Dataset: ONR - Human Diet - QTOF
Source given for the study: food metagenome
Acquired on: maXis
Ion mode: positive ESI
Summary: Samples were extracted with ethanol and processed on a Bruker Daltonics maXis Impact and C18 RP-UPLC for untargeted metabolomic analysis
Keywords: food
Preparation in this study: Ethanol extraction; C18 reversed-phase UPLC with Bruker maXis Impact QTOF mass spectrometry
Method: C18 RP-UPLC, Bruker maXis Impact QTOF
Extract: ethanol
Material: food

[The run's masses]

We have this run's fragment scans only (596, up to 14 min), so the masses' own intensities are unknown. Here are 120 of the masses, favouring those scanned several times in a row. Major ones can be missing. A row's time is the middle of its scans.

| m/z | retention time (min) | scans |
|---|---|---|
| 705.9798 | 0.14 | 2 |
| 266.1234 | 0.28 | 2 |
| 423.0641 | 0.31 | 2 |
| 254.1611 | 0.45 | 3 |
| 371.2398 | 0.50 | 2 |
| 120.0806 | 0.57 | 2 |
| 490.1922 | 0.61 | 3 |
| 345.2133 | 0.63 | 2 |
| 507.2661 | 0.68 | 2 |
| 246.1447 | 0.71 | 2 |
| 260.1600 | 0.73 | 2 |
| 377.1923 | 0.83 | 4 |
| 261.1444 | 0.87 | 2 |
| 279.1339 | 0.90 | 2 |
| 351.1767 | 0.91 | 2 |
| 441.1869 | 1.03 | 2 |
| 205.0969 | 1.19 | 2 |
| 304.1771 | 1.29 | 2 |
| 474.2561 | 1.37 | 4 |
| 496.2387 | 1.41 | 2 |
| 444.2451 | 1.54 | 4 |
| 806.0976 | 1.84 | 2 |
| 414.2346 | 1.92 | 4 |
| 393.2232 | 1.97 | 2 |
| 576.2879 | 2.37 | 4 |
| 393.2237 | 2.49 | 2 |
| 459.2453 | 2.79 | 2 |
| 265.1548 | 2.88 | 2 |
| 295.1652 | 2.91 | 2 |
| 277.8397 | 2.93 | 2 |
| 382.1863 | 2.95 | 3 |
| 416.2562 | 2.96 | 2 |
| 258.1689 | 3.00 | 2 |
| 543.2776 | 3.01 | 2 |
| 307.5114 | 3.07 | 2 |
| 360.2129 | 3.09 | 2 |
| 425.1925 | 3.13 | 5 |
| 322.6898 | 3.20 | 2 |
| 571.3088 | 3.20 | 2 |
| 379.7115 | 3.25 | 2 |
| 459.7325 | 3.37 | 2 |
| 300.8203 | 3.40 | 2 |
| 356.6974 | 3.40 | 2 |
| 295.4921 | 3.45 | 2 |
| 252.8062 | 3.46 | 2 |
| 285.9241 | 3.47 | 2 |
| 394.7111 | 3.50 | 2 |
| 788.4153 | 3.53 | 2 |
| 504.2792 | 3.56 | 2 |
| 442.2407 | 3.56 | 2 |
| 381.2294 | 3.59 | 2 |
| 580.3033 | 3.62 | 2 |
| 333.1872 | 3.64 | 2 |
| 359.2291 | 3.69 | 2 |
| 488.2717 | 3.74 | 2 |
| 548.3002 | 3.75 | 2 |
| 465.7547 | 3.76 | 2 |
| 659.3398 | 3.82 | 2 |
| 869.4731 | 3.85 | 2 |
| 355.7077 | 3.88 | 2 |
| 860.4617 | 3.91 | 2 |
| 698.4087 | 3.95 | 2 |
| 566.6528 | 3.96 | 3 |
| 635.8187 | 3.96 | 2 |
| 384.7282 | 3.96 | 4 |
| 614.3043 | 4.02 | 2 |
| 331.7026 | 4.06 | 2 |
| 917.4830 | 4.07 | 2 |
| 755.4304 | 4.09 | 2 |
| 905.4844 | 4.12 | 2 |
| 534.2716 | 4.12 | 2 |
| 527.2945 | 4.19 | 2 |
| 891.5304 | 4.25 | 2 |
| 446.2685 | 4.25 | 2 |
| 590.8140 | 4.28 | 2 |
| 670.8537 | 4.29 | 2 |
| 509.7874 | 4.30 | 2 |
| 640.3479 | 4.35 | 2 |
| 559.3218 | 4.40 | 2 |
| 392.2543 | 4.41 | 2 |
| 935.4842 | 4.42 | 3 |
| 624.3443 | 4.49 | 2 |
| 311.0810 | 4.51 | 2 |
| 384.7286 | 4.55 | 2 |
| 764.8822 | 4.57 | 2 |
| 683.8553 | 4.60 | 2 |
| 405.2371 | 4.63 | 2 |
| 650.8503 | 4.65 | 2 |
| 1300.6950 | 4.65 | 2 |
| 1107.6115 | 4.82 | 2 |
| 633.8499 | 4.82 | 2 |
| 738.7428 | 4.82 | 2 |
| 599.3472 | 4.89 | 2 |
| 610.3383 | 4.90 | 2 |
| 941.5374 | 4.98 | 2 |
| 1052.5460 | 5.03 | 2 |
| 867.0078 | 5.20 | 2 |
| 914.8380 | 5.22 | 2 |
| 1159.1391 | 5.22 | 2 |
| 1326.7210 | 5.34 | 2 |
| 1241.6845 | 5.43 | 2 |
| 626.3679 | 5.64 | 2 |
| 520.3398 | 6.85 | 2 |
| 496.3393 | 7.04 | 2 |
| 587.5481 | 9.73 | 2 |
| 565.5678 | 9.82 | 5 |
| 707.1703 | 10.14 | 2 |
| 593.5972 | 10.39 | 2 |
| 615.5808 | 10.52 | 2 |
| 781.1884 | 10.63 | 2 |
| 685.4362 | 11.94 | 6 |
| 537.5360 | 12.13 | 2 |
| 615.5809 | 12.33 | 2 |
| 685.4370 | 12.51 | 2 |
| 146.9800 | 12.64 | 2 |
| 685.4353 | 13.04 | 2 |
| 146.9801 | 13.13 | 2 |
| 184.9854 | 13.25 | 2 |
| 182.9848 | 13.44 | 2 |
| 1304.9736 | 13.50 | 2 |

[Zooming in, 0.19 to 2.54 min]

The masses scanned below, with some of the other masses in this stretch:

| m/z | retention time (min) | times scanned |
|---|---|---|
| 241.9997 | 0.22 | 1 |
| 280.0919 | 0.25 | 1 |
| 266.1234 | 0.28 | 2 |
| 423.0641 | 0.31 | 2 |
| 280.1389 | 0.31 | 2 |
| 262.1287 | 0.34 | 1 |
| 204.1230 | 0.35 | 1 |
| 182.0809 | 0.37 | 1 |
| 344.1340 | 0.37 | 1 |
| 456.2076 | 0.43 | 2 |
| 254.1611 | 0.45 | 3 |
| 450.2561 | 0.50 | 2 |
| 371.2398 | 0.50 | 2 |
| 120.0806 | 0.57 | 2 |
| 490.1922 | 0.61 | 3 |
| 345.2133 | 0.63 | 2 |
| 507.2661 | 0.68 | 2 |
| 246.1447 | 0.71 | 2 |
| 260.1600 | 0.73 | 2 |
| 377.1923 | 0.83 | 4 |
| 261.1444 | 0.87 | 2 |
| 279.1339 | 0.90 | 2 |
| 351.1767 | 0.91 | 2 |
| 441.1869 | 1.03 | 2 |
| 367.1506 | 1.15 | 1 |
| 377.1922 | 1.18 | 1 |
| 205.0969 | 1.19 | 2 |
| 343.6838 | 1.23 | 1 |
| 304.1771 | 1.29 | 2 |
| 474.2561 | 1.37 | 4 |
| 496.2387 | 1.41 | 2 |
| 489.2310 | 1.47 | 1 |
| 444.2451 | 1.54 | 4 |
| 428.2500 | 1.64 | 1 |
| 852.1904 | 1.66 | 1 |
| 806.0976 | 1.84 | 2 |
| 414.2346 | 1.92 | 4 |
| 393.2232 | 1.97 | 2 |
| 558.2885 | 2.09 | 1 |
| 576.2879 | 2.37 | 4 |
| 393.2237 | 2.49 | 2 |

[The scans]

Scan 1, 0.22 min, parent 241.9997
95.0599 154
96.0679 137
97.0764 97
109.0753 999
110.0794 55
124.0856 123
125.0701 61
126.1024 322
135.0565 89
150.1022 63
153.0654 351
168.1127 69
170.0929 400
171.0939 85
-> Unknown.

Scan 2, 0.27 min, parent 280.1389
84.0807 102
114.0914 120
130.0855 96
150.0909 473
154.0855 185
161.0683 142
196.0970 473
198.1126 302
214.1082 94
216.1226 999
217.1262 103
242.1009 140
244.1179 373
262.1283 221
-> Ion C11H22NO7+, likely [M+H]+ of C11H21NO7; structure open. (p = 0.96).
Structure candidates for C11H21NO7 [M+H]+, most likely first:
- CC(C)C(NCC(=O)C(O)C(O)C(O)CO)C(=O)O 22%
- N-(1-Deoxy-1-fructosyl)valine, CC(C)C(NCC1(O)OC(CO)C(O)C1O)C(=O)O 20%
- N-(1-deoxy-fructopyranos-1-yl)-valine betaine, CC(C)C(NCC1(O)OCC(O)C(O)C1O)C(=O)O 19%
- CC(C)C(NC(C=O)C(O)C(O)C(O)CO)C(=O)O 8%
- something else 31%
Fragment ions:
- 84.0807: C5H10N+
- 114.0914: C6H12NO+
- 130.0855: C6H12NO2+
- 150.0909: C9H12NO+
- 154.0855: C8H12NO2+
- 196.0970: C10H14NO3+
- 198.1126: C10H16NO3+
- 214.1082: C10H16NO4+
- 216.1226: C10H18NO4+
- 244.1179: C11H18NO5+
- 262.1283: C11H20NO6+

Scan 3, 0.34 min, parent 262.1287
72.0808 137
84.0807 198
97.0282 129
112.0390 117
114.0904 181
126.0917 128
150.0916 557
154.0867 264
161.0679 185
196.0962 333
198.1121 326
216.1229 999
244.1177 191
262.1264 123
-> Comes out with scan 2, and together they fit one molecule, C11H21NO7, as [M+H]+ there and [M+H-H2O]+ here. That would make the ion C11H20NO6+.
Fragment ions:
- 72.0808: C4H10N+
- 84.0807: C5H10N+
- 97.0282: C5H5O2+
- 112.0390: C5H6NO2+
- 114.0904: C6H12NO+
- 126.0917: C7H12NO+
- 150.0916: C9H12NO+
- 154.0867: C8H12NO2+
- 196.0962: C10H14NO3+
- 198.1121: C10H16NO3+
- 216.1229: C10H18NO4+
- 244.1177: C11H18NO5+
- 262.1264: precursor

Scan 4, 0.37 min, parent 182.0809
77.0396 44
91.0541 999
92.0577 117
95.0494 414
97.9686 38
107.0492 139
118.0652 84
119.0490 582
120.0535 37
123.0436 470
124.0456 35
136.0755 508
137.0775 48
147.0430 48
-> Putatively Tyrosine (C9H11NO3, [M+H]+): NC(Cc1ccc(O)cc1)C(=O)O.
Fragment ions:
- 91.0541: C7H7+ benzyl/tropylium
- 95.0494: C6H7O+
- 107.0492: C7H7O+ hydroxybenzyl
- 119.0490: C8H7O+
- 123.0436: C7H7O2+
- 136.0755: C8H10NO+ tyrosine immonium
- 147.0430: C9H7O2+

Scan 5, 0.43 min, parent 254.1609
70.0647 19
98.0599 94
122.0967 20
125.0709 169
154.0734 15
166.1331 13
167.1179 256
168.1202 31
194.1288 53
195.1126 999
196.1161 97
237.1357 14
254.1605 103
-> Tentatively Verpacamide A, NC(N)=NCCCC1NC(=O)C2CCCN2C1=O or a related isomer (C11H19N5O2, [M+H]+). (p = 0.59). Likely class: Carboxylic acids and derivatives.
Fragment ions:
- 98.0599: C5H8NO+
- 125.0709: C6H9N2O+
- 167.1179: C9H15N2O+
- 194.1288: C10H16N3O+
- 195.1126: C10H15N2O2+
- 254.1605: precursor

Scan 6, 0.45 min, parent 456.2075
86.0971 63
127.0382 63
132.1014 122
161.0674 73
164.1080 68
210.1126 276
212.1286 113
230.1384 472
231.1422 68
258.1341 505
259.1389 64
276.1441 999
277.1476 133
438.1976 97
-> Ion C18H34NO12+, likely [M+H]+ of C18H33NO12; structure open. (p = 0.98).
Structure candidates for C18H33NO12 [M+H]+, most likely first:
- CC(C)CC(NCC1(O)OCC(O)C(OC2OC(CO)C(O)C(O)C2O)C1O)C(=O)O 23%
- CC(C)CC(NCC1(O)OC(CO)C(OC2OC(CO)C(O)C(O)C2O)C1O)C(=O)O 13%
- something else 64%
Fragment ions:
- 86.0971: C5H12N+
- 127.0382: C6H7O3+
- 132.1014: C6H14NO2+
- 210.1126: C11H16NO3+
- 212.1286: C11H18NO3+
- 230.1384: C11H20NO4+
- 258.1341: C12H20NO5+
- 276.1441: C12H22NO6+
- 438.1976: C18H32NO11+

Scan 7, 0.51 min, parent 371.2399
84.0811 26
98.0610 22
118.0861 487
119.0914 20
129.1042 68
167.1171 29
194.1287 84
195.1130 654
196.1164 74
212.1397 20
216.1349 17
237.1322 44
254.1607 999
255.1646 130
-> By mass alone: 118.0861 C5H12NO2+.

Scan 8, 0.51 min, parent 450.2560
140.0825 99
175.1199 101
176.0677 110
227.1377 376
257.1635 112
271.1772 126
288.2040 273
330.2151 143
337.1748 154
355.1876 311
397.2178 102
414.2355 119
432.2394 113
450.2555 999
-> Tentative composition C18H36N5O8+. (p = 0.68).
Fragment ions:
- 140.0825: C6H10N3O+
- 227.1377: C9H17N5O2+•
- 271.1772: C12H23N4O3+
- 337.1748: C17H25N2O5+
- 414.2355: C18H32N5O6+
- 450.2555: precursor

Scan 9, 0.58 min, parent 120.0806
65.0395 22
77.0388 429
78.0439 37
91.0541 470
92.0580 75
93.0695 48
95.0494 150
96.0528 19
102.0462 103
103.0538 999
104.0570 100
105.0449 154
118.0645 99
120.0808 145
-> The ion is C8H10N+. (p = 1.00).
Fragment ions:
- 77.0388: C6H5+
- 91.0541: C7H7+
- 93.0695: C7H9+
- 102.0462: C8H6+•
- 103.0538: C8H7+
- 120.0808: precursor

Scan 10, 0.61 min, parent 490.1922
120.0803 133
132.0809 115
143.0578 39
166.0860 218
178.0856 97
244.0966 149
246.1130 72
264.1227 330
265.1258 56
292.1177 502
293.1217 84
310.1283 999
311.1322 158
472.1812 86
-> Ion C21H32NO12+, likely [M+H]+ of C21H31NO12; structure open. (p = 0.99). Likely class: Carboxylic acids and derivatives.
Structure candidates for C21H31NO12 [M+H]+, most likely first:
- O=C(O)C(Cc1ccccc1)NCC1(O)OCC(O)C(OC2OC(CO)C(O)C(O)C2O)C1O 24%
- O=C(O)C(Cc1ccccc1)NCC1(O)OC(CO)C(OC2OC(CO)C(O)C(O)C2O)C1O (in silico) 6%
- something else 70%
Fragment ions:
- 120.0803: C8H10N+
- 132.0809: C9H10N+
- 166.0860: C9H12NO2+
- 178.0856: C10H12NO2+
- 244.0966: C14H14NO3+
- 246.1130: C14H16NO3+
- 264.1227: C14H18NO4+
- 292.1177: C15H18NO5+
- 310.1283: C15H20NO6+
- 472.1812: C21H30NO11+

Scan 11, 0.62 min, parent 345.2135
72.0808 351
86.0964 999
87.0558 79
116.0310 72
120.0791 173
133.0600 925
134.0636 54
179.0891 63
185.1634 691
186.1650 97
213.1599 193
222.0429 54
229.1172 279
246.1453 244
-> Ion C15H29N4O5+, likely [M+H]+ of C15H28N4O5; structure open. (p = 0.98). Likely class: Polypeptides.
Structure candidates for C15H28N4O5 [M+H]+, most likely first:
- Val-Leu-Asn, CC(C)CC(NC(=O)C(N)C(C)C)C(=O)NC(CC(N)=O)C(=O)O 21%
- Val-Ile-Asn, CCC(C)C(NC(=O)C(N)C(C)C)C(=O)NC(CC(N)=O)C(=O)O 8%
- something else 71%
Fragment ions:
- 72.0808: C4H10N+
- 86.0964: C5H12N+
- 87.0558: C3H7N2O+
- 133.0600: C4H9N2O3+
- 213.1599: C11H21N2O2+
- 229.1172: C10H17N2O4+
- 246.1453: C10H20N3O4+

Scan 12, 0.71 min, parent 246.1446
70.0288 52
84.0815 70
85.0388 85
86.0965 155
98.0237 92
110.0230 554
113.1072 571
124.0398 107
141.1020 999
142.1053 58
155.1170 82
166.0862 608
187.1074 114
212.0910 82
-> Tentatively Asn-Leu, CC(C)CC(NC(=O)C(N)CC(N)=O)C(=O)O or a related isomer (C10H19N3O4, [M+H]+). (p = 0.65). Likely class: Carboxylic acids and derivatives.
Fragment ions:
- 70.0288: C3H4NO+
- 84.0815: C5H10N+
- 85.0388: C3H5N2O+
- 86.0965: C5H12N+
- 98.0237: C4H4NO2+
- 110.0230: C5H4NO2+
- 113.1072: C6H13N2+
- 124.0398: C6H6NO2+
- 141.1020: C7H13N2O+
- 155.1170: C8H15N2O+
- 166.0862: C9H12NO2+
- 187.1074: C8H15N2O3+

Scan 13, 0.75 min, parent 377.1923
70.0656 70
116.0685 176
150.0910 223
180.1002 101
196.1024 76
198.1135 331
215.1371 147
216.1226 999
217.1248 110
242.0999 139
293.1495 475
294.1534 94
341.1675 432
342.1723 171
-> Tentative composition C16H29N2O8+. The call may need more than this one scan. (p = 0.52).
Fragment ions:
- 70.0656: C4H8N+
- 150.0910: C9H12NO+
- 216.1226: C10H18NO4+
- 293.1495: C15H21N2O4+

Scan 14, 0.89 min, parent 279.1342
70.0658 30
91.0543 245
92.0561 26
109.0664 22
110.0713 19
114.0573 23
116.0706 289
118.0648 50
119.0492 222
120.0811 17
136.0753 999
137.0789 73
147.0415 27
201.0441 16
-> Level 2: tyrosyl-proline | C14H18N2O4 | [M+H]+ | NC(Cc1ccc(O)cc1)C(=O)N1CCCC1C(=O)O.
Fragment ions:
- 70.0658: C4H8N+ pyrrolinium (proline/pyrrolidine immonium)
- 91.0543: C7H7+ benzyl/tropylium
- 116.0706: C5H10NO2+
- 118.0648: C8H8N+
- 119.0492: C8H7O+
- 136.0753: C8H10NO+ tyrosine immonium

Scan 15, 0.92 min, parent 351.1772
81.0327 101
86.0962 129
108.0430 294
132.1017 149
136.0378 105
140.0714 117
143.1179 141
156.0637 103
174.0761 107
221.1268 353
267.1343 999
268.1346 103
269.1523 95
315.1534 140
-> By mass alone: 174.0761 C7H12NO4+, 143.1179 C7H15N2O+, 132.1017 C6H14NO2+, 86.0962 C5H12N+.

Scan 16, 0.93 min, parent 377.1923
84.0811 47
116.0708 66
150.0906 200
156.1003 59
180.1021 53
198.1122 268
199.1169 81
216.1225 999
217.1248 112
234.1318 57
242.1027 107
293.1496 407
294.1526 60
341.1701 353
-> Ion C16H29N2O8+, likely [M+H]+ of C16H28N2O8; structure open. (p = 0.98). Likely class: Carboxylic acids and derivatives.
Structure candidates for C16H28N2O8 [M+H]+, most likely first:
- CC(C)C(NCC(=O)C(O)C(O)C(O)CO)C(=O)N1CCCC1C(=O)O (in silico) 14%
- something else 86%
Fragment ions:
- 84.0811: C5H10N+
- 116.0708: C5H10NO2+
- 150.0906: C9H12NO+
- 180.1021: C10H14NO2+
- 198.1122: C10H16NO3+
- 216.1225: C10H18NO4+
- 242.1027: C11H16NO5+
- 293.1496: C15H21N2O4+
- 341.1701: C16H25N2O6+

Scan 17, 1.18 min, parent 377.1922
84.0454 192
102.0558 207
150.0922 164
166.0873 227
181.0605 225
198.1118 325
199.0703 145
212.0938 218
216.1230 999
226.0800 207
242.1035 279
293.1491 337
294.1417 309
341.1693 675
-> Tentative composition C16H29N2O8+. A better scan would help confirm this. (p = 0.72).
Fragment ions:
- 102.0558: C4H8NO2+
- 150.0922: C9H12NO+
- 181.0605: C8H9N2O3+
- 198.1118: C10H16NO3+
- 199.0703: C8H11N2O4+
- 212.0938: C13H12N2O+•
- 216.1230: C10H18NO4+
- 293.1491: C15H21N2O4+
- 341.1693: C16H25N2O6+

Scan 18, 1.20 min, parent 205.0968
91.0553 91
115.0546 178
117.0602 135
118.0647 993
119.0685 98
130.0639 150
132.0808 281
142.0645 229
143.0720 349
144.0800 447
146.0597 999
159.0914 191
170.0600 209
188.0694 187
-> Putatively Tryptophan (C11H12N2O2, [M+H]+): NC(Cc1c[nH]c2ccccc12)C(=O)O. (Organoheterocyclic compounds / Indoles and derivatives).
Fragment ions:
- 115.0546: C9H7+
- 118.0647: C8H8N+
- 132.0808: C9H10N+
- 142.0645: C10H8N+
- 143.0720: C10H9N+•
- 144.0800: C10H10N+
- 146.0597: C9H8NO+
- 159.0914: C10H11N2+ tryptophan immonium
- 170.0600: C11H8NO+

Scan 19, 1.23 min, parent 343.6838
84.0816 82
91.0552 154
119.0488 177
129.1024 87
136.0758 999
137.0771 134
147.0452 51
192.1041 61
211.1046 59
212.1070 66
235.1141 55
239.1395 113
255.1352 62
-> By mass alone: 136.0758 C8H10NO+, 129.1024 C6H13N2O+.

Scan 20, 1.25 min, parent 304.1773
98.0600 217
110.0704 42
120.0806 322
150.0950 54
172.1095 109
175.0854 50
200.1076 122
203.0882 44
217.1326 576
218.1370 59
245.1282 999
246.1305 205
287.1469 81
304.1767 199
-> [M+H]+ of C15H21N5O2; probably N=C(N)NCCCC1NC(=O)C(Cc2ccccc2)NC1=O or a near isomer. (p = 0.74). Likely class: Carboxylic acids and derivatives.
Fragment ions:
- 98.0600: C5H8NO+
- 110.0704: C5H8N3+
- 120.0806: C8H10N+
- 200.1076: C13H14NO+
- 217.1326: C13H17N2O+
- 245.1282: C14H17N2O2+
- 304.1767: precursor

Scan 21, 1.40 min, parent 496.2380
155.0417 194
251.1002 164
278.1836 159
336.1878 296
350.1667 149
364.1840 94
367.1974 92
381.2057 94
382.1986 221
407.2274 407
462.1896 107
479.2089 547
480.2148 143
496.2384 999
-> Ion C20H35N5NaO8+, likely [M+Na]+ of C20H35N5O8; structure open. (p = 0.95).
Fragment ions:
- 251.1002: C10H16N2NaO4+
- 278.1836: C13H25N3NaO2+
- 350.1667: C12H24N5O7+
- 364.1840: C16H27N3NaO5+
- 367.1974: C17H27N4O5+
- 496.2384: precursor

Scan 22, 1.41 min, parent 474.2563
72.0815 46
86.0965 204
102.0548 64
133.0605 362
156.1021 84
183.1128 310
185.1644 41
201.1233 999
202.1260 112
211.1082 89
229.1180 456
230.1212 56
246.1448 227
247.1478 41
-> Elutes with scan 21, and the two masses fit one molecule, C20H35N5O8, as [M+Na]+ there and [M+H]+ here. That would make the ion C20H36N5O8+.
Fragment ions:
- 72.0815: C4H10N+
- 86.0965: C5H12N+
- 102.0548: C4H8NO2+
- 133.0605: C4H9N2O3+
- 156.1021: C8H14NO2+
- 183.1128: C9H15N2O2+
- 185.1644: C10H21N2O+
- 201.1233: C9H17N2O3+
- 211.1082: C10H15N2O3+
- 229.1180: C10H17N2O4+
- 246.1448: C10H20N3O4+

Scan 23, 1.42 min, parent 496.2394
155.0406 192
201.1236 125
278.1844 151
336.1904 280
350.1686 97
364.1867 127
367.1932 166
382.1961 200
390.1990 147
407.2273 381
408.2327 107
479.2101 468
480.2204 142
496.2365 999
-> Ion C20H35N5NaO8+, likely [M+Na]+ of C20H35N5O8; structure open. A better scan would help confirm this. (p = 0.91).
Fragment ions:
- 201.1236: C9H17N2O3+
- 278.1844: C13H25N3NaO2+
- 350.1686: C15H25N3NaO5+
- 364.1867: C18H26N3O5+
- 479.2101: C20H32N4NaO8+
- 480.2204: C20H33N4NaO8+•
- 496.2365: precursor

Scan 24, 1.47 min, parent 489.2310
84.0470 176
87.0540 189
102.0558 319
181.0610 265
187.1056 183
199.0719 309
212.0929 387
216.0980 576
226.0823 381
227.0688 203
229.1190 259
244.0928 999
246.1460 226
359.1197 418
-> Tentatively CCC(C)C(NC(=O)C(CC(N)=O)NC(=O)C(CCC(=O)O)NC(=O)C(N)CC(N)=O)C(=O)O or a related isomer (C19H32N6O9, [M+H]+). (p = 0.52).
Structure candidates for C19H32N6O9 [M+H]+, most likely first:
- CCC(C)C(NC(=O)C(CC(N)=O)NC(=O)C(CCC(=O)O)NC(=O)C(N)CC(N)=O)C(=O)O 25%
- CC(C)CC(NC(=O)C(CC(N)=O)NC(=O)C(CCC(=O)O)NC(=O)C(N)CC(N)=O)C(=O)O (in silico) 8%
- something else 67%
Fragment ions:
- 102.0558: C4H8NO2+
- 181.0610: C8H9N2O3+
- 212.0929: C11H10N5+
- 216.0980: C8H14N3O4+
- 226.0823: C9H12N3O4+
- 227.0688: C12H9N3O2+•
- 244.0928: C9H14N3O5+
- 359.1197: C13H19N4O8+

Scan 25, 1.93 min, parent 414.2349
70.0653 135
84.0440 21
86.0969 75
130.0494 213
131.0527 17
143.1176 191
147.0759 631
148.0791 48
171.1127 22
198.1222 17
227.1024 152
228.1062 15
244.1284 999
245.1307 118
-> Ion C18H32N5O6+, likely [M+H]+ of C18H31N5O6; structure open. (p = 0.98). Likely class: Polypeptides.
Structure candidates for C18H31N5O6 [M+H]+, most likely first:
- CC(C)CC(NC(=O)CN)C(=O)N1CCCC1C(=O)NC(CCC(N)=O)C(=O)O (in silico) 6%
- CCC(C)C(NC(=O)CN)C(=O)N1CCCC1C(=O)NC(CCC(N)=O)C(=O)O (in silico) 5%
- something else 89%
Fragment ions:
- 70.0653: C4H8N+
- 86.0969: C5H12N+
- 130.0494: C5H8NO3+
- 143.1176: C7H15N2O+
- 147.0759: C5H11N2O3+
- 227.1024: C10H15N2O4+
- 244.1284: C10H18N3O4+

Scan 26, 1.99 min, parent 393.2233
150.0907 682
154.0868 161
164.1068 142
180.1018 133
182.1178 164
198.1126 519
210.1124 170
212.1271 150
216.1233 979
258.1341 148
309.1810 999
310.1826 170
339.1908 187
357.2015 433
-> Ion C17H33N2O8+, likely [M+H]+ of C17H32N2O8; structure open. (p = 0.97). Likely class: Carboxylic acids and derivatives.
Fragment ions:
- 150.0907: C9H12NO+
- 154.0868: C8H12NO2+
- 164.1068: C10H14NO+
- 180.1018: C10H14NO2+
- 182.1178: C10H16NO2+
- 198.1126: C10H16NO3+
- 210.1124: C11H16NO3+
- 212.1271: C11H18NO3+
- 216.1233: C10H18NO4+
- 258.1341: C12H20NO5+
- 309.1810: C16H25N2O4+
- 339.1908: C17H27N2O5+
- 357.2015: C17H29N2O6+

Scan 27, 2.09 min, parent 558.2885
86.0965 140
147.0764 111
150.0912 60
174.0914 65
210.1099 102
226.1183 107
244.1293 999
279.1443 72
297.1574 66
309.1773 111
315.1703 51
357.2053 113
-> By mass alone: 150.0912 C9H12NO+, 147.0764 C5H11N2O3+, 86.0965 C5H12N+. Ranked ion formulas (unconfirmed): C23H40N7O9+, score 0.10.

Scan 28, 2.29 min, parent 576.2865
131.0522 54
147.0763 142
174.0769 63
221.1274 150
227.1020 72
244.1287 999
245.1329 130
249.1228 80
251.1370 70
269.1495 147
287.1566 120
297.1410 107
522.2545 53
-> Ion C24H42N5O11+, likely [M+H]+ of C24H41N5O11; structure open. (p = 0.73).
Fragment ions:
- 147.0763: C5H11N2O3+
- 227.1020: C10H15N2O4+
- 244.1287: C10H18N3O4+
- 249.1228: C13H17N2O3+
- 269.1495: C13H21N2O4+
- 287.1566: C8H23N4O7+
- 297.1410: C9H21N4O7+
- 522.2545: C24H36N5O8+

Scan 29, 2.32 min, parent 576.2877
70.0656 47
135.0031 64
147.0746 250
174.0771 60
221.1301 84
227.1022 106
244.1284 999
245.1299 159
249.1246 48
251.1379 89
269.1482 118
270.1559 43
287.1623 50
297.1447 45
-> Ion C24H42N5O11+, likely [M+H]+ of C24H41N5O11; structure open. (p = 0.73).
Fragment ions:
- 70.0656: C4H8N+
- 135.0031: C2H3N2O5+
- 174.0771: C8H8N5+
- 227.1022: C10H15N2O4+
- 244.1284: C10H18N3O4+
- 269.1482: C11H19N5O3+•
- 270.1559: C11H20N5O3+
- 297.1447: C14H21N2O5+

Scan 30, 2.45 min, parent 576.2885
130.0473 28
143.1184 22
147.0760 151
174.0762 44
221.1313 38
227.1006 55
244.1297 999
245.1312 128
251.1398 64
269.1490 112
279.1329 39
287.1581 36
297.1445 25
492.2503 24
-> Tentative composition C24H42N5O11+. (p = 0.83).
Fragment ions:
- 147.0760: C5H11N2O3+
- 174.0762: C7H12NO4+
- 244.1297: C10H18N3O4+
- 251.1398: C13H19N2O3+
- 269.1490: C13H21N2O4+

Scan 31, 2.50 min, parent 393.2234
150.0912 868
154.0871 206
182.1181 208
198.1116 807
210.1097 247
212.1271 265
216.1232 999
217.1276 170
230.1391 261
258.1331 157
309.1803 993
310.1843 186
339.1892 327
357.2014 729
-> Ion C17H33N2O8+, likely [M+H]+ of C17H32N2O8; structure open. (p = 0.95).
Fragment ions:
- 150.0912: C9H12NO+
- 154.0871: C8H12NO2+
- 182.1181: C10H16NO2+
- 198.1116: C10H16NO3+
- 212.1271: C11H18NO3+
- 216.1232: C10H18NO4+
- 230.1391: C11H20NO4+
- 258.1331: C12H20NO5+
- 309.1803: C16H25N2O4+
- 357.2014: C17H29N2O6+

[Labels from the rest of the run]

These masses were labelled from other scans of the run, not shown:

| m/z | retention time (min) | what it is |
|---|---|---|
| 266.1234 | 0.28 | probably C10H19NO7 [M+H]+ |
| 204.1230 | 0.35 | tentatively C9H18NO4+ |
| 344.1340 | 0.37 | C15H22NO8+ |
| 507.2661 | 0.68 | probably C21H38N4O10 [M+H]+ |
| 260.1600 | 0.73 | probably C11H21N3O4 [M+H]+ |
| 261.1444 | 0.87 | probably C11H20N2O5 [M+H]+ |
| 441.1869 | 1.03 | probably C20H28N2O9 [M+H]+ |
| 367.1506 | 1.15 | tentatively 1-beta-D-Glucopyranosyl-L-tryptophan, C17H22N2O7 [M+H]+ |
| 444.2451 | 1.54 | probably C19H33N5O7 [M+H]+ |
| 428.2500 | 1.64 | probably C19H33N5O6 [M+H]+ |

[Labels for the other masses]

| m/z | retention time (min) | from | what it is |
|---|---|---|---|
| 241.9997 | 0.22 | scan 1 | unknown |
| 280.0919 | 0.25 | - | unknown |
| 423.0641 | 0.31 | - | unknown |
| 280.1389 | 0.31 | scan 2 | probably C11H21NO7 [M+H]+ |
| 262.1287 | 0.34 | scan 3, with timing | probably [M+H-H2O]+ of the molecule that gives 280.1389 (C11H21NO7) |
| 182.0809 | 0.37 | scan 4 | putatively Tyrosine, C9H11NO3 [M+H]+ |
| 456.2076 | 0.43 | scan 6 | probably C18H33NO12 [M+H]+ |
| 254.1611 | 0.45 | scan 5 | tentatively Verpacamide A or an isomer, C11H19N5O2 [M+H]+ |
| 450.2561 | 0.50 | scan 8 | tentatively C18H36N5O8+ |
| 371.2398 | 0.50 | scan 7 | unknown |
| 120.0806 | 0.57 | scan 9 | C8H10N+ |
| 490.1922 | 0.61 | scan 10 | probably C21H31NO12 [M+H]+ |
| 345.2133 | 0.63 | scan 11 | probably C15H28N4O5 [M+H]+ |
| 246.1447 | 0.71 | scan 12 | tentatively Asn-Leu or an isomer, C10H19N3O4 [M+H]+ |
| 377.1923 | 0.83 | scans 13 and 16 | probably C16H28N2O8 [M+H]+ |
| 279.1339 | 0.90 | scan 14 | putatively tyrosyl-proline, C14H18N2O4 [M+H]+ |
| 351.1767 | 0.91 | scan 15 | unknown |
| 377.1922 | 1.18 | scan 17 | tentatively C16H29N2O8+ |
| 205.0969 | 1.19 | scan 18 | putatively Tryptophan, C11H12N2O2 [M+H]+ |
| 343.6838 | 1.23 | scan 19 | unknown |
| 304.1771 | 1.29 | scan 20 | likely N=C(N)NCCCC1NC(=O)C(Cc2ccccc2)NC1=O or an isomer, C15H21N5O2 [M+H]+ |
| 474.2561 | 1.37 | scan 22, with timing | probably [M+H]+ of the molecule that gives 496.2387 (C20H35N5O8) |
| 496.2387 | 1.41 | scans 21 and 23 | probably C20H35N5O8 [M+Na]+ |
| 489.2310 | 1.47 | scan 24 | tentatively CCC(C)C(NC(=O)C(CC(N)=O)NC(=O)C(CCC(=O)O)NC(=O)C(N)CC(N)=O)C(=O)O or an isomer, C19H32N6O9 [M+H]+ |
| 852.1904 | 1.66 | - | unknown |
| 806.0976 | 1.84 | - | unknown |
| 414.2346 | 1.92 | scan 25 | probably C18H31N5O6 [M+H]+ |
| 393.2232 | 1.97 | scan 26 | probably C17H32N2O8 [M+H]+ |
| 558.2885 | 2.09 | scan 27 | unknown |
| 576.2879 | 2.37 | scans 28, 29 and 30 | probably C24H41N5O11 [M+H]+ |
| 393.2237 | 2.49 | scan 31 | probably C17H32N2O8 [M+H]+ |

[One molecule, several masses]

- At 0.31 min, 2 masses probably come from one molecule, C11H21NO7: 280.1389 [M+H]+ and 262.1287 [M+H-H2O]+.
- At 1.41 min, 2 masses probably come from one molecule, C20H35N5O8: 496.2387 [M+Na]+ and 474.2561 [M+H]+.